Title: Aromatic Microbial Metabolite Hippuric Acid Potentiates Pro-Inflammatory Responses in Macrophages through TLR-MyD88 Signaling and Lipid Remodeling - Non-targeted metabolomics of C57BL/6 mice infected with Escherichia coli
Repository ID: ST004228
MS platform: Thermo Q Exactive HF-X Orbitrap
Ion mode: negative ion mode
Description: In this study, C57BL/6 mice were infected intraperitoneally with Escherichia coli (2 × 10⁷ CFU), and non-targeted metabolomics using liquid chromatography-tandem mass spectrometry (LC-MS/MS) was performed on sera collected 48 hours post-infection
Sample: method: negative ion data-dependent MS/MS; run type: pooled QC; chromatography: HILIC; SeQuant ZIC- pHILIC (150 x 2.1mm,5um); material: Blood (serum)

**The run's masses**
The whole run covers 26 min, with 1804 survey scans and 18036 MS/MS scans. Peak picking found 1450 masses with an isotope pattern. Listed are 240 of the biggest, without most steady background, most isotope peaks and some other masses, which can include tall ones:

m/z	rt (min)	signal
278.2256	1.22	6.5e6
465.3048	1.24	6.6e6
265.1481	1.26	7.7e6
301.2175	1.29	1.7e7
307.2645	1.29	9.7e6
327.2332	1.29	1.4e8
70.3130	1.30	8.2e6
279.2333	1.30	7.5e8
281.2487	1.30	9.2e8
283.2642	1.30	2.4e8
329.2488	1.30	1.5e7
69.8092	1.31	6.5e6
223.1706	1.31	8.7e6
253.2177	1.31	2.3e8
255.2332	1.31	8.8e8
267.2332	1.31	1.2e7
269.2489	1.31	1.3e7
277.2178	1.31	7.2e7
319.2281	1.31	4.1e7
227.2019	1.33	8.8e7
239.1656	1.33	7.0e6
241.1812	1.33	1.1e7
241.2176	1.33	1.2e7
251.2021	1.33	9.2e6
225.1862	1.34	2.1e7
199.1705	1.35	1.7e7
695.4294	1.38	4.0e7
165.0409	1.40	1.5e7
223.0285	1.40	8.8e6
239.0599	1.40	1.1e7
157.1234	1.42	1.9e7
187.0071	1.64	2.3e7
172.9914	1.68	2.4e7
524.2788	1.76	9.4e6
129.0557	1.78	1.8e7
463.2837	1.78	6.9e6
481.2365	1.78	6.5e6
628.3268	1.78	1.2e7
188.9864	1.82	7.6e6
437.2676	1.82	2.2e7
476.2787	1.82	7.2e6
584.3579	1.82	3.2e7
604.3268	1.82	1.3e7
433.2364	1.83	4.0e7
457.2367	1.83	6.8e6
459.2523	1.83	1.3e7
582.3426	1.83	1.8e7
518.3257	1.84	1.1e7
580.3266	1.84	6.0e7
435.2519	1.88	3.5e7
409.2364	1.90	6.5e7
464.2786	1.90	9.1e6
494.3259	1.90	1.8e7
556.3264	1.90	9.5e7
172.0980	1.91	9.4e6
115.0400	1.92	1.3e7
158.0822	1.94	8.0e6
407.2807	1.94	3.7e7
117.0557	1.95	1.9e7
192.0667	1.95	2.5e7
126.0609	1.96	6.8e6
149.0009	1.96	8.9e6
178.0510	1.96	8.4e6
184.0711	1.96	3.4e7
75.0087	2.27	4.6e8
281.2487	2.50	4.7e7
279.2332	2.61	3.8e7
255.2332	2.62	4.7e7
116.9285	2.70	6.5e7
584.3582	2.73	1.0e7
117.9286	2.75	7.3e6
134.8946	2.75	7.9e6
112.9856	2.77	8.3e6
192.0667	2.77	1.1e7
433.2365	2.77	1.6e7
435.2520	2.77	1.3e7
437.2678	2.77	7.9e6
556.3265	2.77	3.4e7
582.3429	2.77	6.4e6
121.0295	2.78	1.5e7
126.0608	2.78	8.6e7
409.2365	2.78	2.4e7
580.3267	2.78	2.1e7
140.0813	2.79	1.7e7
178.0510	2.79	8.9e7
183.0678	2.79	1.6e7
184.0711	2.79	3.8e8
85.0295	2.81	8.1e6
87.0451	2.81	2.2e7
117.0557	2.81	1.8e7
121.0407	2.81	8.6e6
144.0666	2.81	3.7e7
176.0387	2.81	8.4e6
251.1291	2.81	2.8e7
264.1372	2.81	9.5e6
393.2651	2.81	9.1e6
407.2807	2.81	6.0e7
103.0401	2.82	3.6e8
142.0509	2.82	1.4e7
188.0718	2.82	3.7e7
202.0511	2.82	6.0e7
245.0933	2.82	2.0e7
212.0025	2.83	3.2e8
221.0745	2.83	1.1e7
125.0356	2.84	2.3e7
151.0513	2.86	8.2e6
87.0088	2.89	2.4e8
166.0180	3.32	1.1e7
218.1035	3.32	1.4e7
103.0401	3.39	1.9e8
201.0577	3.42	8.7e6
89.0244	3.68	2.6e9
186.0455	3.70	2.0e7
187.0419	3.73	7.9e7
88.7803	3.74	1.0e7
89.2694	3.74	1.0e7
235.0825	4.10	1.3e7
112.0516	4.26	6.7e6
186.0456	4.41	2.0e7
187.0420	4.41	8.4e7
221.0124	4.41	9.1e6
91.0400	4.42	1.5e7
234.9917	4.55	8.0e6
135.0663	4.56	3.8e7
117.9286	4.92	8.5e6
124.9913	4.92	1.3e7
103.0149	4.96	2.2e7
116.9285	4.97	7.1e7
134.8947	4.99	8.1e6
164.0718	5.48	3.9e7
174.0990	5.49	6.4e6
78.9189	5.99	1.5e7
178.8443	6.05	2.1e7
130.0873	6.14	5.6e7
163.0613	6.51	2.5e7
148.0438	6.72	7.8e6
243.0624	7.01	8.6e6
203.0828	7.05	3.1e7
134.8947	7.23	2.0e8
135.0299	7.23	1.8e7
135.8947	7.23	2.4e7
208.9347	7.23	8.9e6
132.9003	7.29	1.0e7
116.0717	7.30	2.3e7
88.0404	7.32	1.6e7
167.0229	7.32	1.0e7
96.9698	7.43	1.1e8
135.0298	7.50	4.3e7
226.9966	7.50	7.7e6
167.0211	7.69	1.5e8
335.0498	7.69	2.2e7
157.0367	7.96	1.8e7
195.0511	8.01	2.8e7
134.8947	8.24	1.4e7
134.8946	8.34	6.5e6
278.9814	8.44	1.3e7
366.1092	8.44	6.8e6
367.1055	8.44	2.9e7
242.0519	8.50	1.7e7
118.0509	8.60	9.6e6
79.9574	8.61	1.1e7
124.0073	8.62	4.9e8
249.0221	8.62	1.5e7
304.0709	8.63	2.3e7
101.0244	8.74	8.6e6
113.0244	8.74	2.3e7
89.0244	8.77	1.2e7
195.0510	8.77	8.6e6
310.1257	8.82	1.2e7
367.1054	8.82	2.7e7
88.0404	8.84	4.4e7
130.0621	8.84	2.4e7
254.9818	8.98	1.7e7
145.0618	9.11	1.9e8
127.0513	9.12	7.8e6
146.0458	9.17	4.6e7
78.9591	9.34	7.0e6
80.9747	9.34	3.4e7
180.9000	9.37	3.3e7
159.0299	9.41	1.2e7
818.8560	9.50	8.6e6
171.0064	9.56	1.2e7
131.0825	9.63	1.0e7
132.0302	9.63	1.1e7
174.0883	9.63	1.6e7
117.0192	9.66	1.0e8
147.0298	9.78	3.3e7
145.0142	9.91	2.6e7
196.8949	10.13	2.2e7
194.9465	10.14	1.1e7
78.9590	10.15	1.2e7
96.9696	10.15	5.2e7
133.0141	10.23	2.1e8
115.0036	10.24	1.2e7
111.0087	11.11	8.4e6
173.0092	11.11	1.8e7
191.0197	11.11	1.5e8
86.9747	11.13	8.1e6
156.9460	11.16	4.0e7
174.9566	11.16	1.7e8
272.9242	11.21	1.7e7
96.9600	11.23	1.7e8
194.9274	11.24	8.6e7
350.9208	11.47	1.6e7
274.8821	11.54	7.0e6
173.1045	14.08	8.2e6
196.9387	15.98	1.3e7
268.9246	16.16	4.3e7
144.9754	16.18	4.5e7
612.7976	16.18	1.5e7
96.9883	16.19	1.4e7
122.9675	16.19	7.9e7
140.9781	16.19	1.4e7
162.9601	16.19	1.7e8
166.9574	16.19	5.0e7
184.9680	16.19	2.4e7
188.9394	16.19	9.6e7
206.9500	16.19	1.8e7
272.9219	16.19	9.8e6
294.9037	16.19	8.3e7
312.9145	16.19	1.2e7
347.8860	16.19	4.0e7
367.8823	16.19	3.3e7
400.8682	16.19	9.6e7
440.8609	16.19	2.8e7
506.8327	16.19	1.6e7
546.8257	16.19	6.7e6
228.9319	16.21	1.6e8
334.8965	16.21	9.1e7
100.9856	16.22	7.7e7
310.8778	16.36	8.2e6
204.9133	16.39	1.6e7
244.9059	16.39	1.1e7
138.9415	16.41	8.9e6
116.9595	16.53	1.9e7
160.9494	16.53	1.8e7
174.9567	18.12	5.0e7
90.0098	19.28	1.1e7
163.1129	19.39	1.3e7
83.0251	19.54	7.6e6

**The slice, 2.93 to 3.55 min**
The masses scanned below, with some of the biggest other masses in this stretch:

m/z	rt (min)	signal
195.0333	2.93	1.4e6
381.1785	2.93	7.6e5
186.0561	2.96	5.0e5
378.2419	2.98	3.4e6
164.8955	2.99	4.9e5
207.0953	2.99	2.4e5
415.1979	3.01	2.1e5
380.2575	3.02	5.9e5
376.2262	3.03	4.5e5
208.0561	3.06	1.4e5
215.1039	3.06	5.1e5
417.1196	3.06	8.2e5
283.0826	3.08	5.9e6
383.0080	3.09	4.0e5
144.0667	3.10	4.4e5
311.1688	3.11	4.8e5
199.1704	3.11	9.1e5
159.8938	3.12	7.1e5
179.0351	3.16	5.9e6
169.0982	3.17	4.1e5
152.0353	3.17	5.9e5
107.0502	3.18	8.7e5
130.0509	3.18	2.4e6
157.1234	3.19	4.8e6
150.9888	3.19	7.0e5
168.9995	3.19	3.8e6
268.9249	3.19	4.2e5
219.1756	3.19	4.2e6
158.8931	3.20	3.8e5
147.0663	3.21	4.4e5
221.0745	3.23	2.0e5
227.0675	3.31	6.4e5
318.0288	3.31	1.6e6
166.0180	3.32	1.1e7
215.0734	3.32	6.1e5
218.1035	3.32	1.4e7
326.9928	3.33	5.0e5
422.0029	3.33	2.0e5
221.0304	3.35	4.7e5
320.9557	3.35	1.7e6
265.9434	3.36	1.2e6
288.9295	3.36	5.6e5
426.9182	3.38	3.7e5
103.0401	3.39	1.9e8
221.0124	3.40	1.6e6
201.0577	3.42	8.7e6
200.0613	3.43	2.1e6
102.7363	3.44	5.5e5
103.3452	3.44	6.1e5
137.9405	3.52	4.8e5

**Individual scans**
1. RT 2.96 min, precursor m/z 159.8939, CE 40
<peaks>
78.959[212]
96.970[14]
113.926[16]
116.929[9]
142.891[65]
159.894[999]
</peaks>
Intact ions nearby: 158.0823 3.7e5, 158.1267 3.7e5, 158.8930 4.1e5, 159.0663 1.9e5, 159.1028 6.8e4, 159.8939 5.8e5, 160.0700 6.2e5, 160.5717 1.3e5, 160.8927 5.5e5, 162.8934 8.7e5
Reads as inorganic or metal-containing ion. Confidence 0.65. The spectrum may be mixed.

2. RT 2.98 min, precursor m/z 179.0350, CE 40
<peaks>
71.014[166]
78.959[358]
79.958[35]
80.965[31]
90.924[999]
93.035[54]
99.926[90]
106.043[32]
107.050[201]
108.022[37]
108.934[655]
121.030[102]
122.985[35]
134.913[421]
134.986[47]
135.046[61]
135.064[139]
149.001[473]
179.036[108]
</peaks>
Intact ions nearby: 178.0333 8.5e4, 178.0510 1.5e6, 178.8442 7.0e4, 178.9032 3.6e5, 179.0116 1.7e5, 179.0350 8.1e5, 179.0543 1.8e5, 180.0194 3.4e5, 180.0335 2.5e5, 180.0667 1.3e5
C9H7O4-; most likely C9H8O4 as [M-H]-. No structure assigned. Some main peaks are unassigned, so the spectrum may be mixed. The spectrum may be mixed.

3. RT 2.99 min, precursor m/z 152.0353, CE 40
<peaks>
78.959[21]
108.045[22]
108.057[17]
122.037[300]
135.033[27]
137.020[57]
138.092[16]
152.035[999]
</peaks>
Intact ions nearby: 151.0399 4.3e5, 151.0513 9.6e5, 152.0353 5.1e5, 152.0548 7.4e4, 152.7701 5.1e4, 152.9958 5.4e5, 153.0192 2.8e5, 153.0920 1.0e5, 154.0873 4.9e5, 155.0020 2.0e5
C7H6NO3-; most likely C7H7NO3 as [M-H]-. No structure assigned.

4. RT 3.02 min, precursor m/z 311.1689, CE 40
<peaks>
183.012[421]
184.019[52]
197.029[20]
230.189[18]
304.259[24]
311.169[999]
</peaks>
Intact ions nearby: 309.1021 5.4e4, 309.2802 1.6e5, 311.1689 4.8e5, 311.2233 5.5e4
C17H27O3S-; most likely C17H28O3S as [M-H]-. No structure assigned. Confidence 0.99.
Structure candidates for C17H28O3S [M-H]-, most likely first:
4-undecan-3-ylbenzenesulfonic acid, CCCCCCCCC(CC)c1ccc(S(=O)(=O)O)cc1 (13%)
4-undecan-6-ylbenzenesulfonic acid, CCCCCC(CCCCC)c1ccc(S(=O)(=O)O)cc1 (11%)
C11-LAS, CCCCCCC(CCCC)c1ccc(S(=O)(=O)O)cc1 (7%)
4-undecan-2-ylbenzenesulfonic acid, CCCCCCCCCC(C)c1ccc(S(=O)(=O)O)cc1 (7%)
none of these (62%)
Peak formulas, by exact mass:
311.169 C17H27O3S- (precursor)
184.019 C8H8O3S-•
183.012 C8H7O3S-

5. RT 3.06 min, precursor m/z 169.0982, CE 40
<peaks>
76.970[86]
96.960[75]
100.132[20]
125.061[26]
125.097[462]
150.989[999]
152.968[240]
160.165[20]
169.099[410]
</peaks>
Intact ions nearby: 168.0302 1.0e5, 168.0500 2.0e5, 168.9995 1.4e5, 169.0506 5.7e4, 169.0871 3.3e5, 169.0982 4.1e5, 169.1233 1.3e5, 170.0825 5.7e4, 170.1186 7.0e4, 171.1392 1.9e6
The ion is C8H13N2O2-. This ion alone may not settle the call. The spectrum may be mixed.

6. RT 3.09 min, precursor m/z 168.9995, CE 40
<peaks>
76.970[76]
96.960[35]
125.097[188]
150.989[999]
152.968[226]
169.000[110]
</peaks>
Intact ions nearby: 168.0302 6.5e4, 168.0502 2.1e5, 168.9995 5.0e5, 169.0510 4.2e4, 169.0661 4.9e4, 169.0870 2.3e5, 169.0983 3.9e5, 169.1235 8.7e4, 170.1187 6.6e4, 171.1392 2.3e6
Reads as inorganic or metal-containing ion. This scan alone may not settle the call. Confidence 0.78. The spectrum may be mixed.

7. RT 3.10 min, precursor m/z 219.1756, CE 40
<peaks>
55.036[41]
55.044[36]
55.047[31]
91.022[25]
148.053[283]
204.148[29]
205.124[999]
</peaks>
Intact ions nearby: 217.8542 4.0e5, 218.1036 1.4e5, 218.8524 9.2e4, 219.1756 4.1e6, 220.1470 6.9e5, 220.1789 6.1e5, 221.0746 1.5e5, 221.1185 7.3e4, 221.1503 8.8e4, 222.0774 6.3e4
Best ion formula, uncertain: C15H23O-. Some main peaks are unassigned, so the spectrum may be mixed.

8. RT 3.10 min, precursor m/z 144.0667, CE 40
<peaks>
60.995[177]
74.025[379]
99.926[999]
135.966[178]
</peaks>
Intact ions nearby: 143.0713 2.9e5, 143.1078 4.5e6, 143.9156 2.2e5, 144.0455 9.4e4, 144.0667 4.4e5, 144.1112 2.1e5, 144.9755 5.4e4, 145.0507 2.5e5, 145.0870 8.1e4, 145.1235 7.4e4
C6H10NO3-; most likely C6H11NO3 as [M-H]-. No structure assigned. The spectrum may be mixed.

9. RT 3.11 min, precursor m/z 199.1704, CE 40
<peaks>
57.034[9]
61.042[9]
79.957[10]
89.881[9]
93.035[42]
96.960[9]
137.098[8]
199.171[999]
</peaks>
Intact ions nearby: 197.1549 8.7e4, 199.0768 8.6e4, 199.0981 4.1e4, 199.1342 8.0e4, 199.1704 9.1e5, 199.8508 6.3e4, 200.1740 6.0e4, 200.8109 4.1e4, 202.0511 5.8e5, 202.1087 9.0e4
C12H23O2-; most likely C12H24O2 as [M-H]-. No structure assigned.

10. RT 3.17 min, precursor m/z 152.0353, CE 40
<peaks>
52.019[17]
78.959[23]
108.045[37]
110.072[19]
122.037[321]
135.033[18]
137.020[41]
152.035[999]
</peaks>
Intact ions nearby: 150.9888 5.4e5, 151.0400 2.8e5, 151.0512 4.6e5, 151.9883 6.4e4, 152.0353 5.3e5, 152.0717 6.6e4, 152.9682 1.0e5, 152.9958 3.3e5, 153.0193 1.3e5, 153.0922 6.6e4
C7H6NO3-; most likely C7H7NO3 as [M-H]-. No structure assigned.

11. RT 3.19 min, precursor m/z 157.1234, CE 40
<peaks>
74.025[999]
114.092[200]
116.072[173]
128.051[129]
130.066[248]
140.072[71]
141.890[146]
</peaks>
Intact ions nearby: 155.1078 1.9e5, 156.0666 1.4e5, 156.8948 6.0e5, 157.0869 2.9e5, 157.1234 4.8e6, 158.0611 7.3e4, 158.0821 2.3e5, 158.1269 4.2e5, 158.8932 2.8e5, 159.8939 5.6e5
No annotation.

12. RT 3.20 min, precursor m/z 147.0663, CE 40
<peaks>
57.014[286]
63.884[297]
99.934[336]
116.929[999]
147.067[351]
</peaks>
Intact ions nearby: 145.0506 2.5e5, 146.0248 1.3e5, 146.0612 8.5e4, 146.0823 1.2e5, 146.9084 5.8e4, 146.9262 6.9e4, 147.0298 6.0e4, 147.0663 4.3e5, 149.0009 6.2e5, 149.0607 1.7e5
The ion is C6H11O4-.

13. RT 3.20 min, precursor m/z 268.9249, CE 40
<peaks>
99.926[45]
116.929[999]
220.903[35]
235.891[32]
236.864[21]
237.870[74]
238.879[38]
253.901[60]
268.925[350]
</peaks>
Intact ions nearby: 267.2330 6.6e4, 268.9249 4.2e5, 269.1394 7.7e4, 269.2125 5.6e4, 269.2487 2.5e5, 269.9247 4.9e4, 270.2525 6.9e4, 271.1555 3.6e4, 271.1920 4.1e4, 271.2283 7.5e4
Reads as inorganic or metal-containing ion. Confidence 0.65.

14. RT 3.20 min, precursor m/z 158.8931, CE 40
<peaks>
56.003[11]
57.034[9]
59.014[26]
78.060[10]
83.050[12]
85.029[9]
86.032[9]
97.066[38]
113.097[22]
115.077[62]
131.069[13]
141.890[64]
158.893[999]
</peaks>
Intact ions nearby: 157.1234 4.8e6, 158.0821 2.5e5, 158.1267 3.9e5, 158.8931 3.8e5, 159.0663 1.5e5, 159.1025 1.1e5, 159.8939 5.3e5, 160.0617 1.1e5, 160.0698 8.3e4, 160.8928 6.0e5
Unknown.

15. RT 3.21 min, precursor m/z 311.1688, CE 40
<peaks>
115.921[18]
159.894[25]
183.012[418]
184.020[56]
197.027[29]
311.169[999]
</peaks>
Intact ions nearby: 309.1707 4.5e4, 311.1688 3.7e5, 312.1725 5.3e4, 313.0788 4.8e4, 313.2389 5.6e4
C17H27O3S-; most likely C17H28O3S as [M-H]-. No structure assigned. Confidence 0.99. Likely class: Benzene and substituted derivatives.
Structure candidates for C17H28O3S [M-H]-, most likely first:
4-undecan-3-ylbenzenesulfonic acid, CCCCCCCCC(CC)c1ccc(S(=O)(=O)O)cc1 (13%)
4-undecan-6-ylbenzenesulfonic acid, CCCCCC(CCCCC)c1ccc(S(=O)(=O)O)cc1 (11%)
C11-LAS, CCCCCCC(CCCC)c1ccc(S(=O)(=O)O)cc1 (7%)
4-undecan-2-ylbenzenesulfonic acid, CCCCCCCCCC(C)c1ccc(S(=O)(=O)O)cc1 (7%)
none of these (62%)
Peak formulas, by exact mass:
311.169 C17H27O3S- (precursor)
197.027 C9H9O3S-
184.020 C8H8O3S-•
183.012 C8H7O3S-

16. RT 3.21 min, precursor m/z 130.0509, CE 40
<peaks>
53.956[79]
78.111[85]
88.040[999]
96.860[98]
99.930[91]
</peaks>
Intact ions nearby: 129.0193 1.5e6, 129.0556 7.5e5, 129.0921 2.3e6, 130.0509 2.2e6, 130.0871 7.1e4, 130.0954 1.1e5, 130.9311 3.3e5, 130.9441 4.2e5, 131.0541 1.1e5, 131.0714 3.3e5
The ion is C5H8NO3-. Confidence 0.99.
Peak formulas, by exact mass:
88.040 C3H6NO2- loss of C2H2O

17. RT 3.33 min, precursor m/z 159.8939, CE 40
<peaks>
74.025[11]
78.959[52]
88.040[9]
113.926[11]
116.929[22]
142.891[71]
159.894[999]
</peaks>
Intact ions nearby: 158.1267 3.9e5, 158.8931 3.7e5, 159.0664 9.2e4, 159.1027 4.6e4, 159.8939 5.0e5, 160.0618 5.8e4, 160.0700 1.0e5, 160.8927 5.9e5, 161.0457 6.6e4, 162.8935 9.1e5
Reads as inorganic or metal-containing ion. Confidence 0.80.

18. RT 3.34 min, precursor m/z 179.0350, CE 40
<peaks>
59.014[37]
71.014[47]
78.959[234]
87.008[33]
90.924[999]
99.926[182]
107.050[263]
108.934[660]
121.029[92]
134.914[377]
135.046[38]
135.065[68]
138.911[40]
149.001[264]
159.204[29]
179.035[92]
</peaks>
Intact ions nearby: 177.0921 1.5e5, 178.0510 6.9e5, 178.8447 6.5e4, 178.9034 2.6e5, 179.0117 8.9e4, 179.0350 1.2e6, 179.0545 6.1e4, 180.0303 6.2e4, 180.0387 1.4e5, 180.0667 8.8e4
C9H7O4-; most likely C9H8O4 as [M-H]-. No structure assigned. Some main peaks are unassigned, so the spectrum may be mixed.

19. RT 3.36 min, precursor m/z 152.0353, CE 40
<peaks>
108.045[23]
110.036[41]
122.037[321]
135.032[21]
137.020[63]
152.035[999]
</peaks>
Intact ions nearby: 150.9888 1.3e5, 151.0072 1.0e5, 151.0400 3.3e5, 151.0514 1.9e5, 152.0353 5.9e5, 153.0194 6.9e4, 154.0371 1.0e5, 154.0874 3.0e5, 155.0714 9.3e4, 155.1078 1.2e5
C7H6NO3-; most likely C7H7NO3 as [M-H]-. No structure assigned.

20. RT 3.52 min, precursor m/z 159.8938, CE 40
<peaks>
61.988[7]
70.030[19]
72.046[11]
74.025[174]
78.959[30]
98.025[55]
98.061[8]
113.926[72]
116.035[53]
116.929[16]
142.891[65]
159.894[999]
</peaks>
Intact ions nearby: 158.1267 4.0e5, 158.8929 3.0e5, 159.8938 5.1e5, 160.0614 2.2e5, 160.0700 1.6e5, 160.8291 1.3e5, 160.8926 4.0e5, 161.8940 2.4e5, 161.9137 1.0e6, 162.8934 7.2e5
Reads as inorganic or metal-containing ion. This scan alone may not settle the call. Confidence 0.78.

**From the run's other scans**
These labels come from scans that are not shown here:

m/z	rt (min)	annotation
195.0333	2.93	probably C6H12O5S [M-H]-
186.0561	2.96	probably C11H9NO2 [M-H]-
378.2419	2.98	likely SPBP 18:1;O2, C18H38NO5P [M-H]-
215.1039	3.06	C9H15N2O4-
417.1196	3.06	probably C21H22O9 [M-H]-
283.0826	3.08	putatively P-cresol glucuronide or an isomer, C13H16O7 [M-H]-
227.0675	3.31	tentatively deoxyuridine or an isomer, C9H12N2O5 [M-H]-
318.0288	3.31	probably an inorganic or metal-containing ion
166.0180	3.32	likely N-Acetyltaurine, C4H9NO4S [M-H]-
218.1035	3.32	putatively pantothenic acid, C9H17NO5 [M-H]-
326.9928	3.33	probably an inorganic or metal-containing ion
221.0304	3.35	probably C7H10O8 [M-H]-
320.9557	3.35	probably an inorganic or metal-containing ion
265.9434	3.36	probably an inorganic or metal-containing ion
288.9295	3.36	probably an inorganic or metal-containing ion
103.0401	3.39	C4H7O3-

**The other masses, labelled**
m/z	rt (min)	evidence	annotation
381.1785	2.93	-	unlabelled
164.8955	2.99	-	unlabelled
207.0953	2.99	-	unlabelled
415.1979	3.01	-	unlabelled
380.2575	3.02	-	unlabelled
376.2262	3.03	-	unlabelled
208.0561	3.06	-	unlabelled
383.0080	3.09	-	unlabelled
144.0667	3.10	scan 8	probably C6H11NO3 [M-H]- (the spectrum may be mixed)
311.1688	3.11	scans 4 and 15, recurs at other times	probably C17H28O3S [M-H]- (perhaps background, or a peak's tail)
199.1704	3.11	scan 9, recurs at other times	probably C12H24O2 [M-H]- (perhaps background, or a peak's tail)
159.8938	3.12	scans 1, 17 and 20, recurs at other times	probably an inorganic or metal-containing ion (perhaps background, or a peak's tail)
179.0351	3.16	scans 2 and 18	probably C9H8O4 [M-H]- (the spectrum may be mixed)
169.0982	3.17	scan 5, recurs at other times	probably C8H13N2O2- (the spectrum may be mixed) (perhaps background, or a peak's tail)
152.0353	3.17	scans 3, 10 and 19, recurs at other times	probably C7H7NO3 [M-H]- (perhaps background, or a peak's tail)
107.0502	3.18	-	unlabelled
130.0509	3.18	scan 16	C5H8NO3-
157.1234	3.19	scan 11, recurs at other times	unlabelled (perhaps background, or a peak's tail)
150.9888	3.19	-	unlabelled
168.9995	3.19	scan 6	probably an inorganic or metal-containing ion
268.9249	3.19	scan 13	probably an inorganic or metal-containing ion
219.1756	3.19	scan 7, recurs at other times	tentatively C15H23O- (the spectrum may be mixed) (perhaps background, or a peak's tail)
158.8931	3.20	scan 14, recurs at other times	unlabelled (perhaps background, or a peak's tail)
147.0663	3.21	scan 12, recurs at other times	probably C6H11O4- (perhaps background, or a peak's tail)
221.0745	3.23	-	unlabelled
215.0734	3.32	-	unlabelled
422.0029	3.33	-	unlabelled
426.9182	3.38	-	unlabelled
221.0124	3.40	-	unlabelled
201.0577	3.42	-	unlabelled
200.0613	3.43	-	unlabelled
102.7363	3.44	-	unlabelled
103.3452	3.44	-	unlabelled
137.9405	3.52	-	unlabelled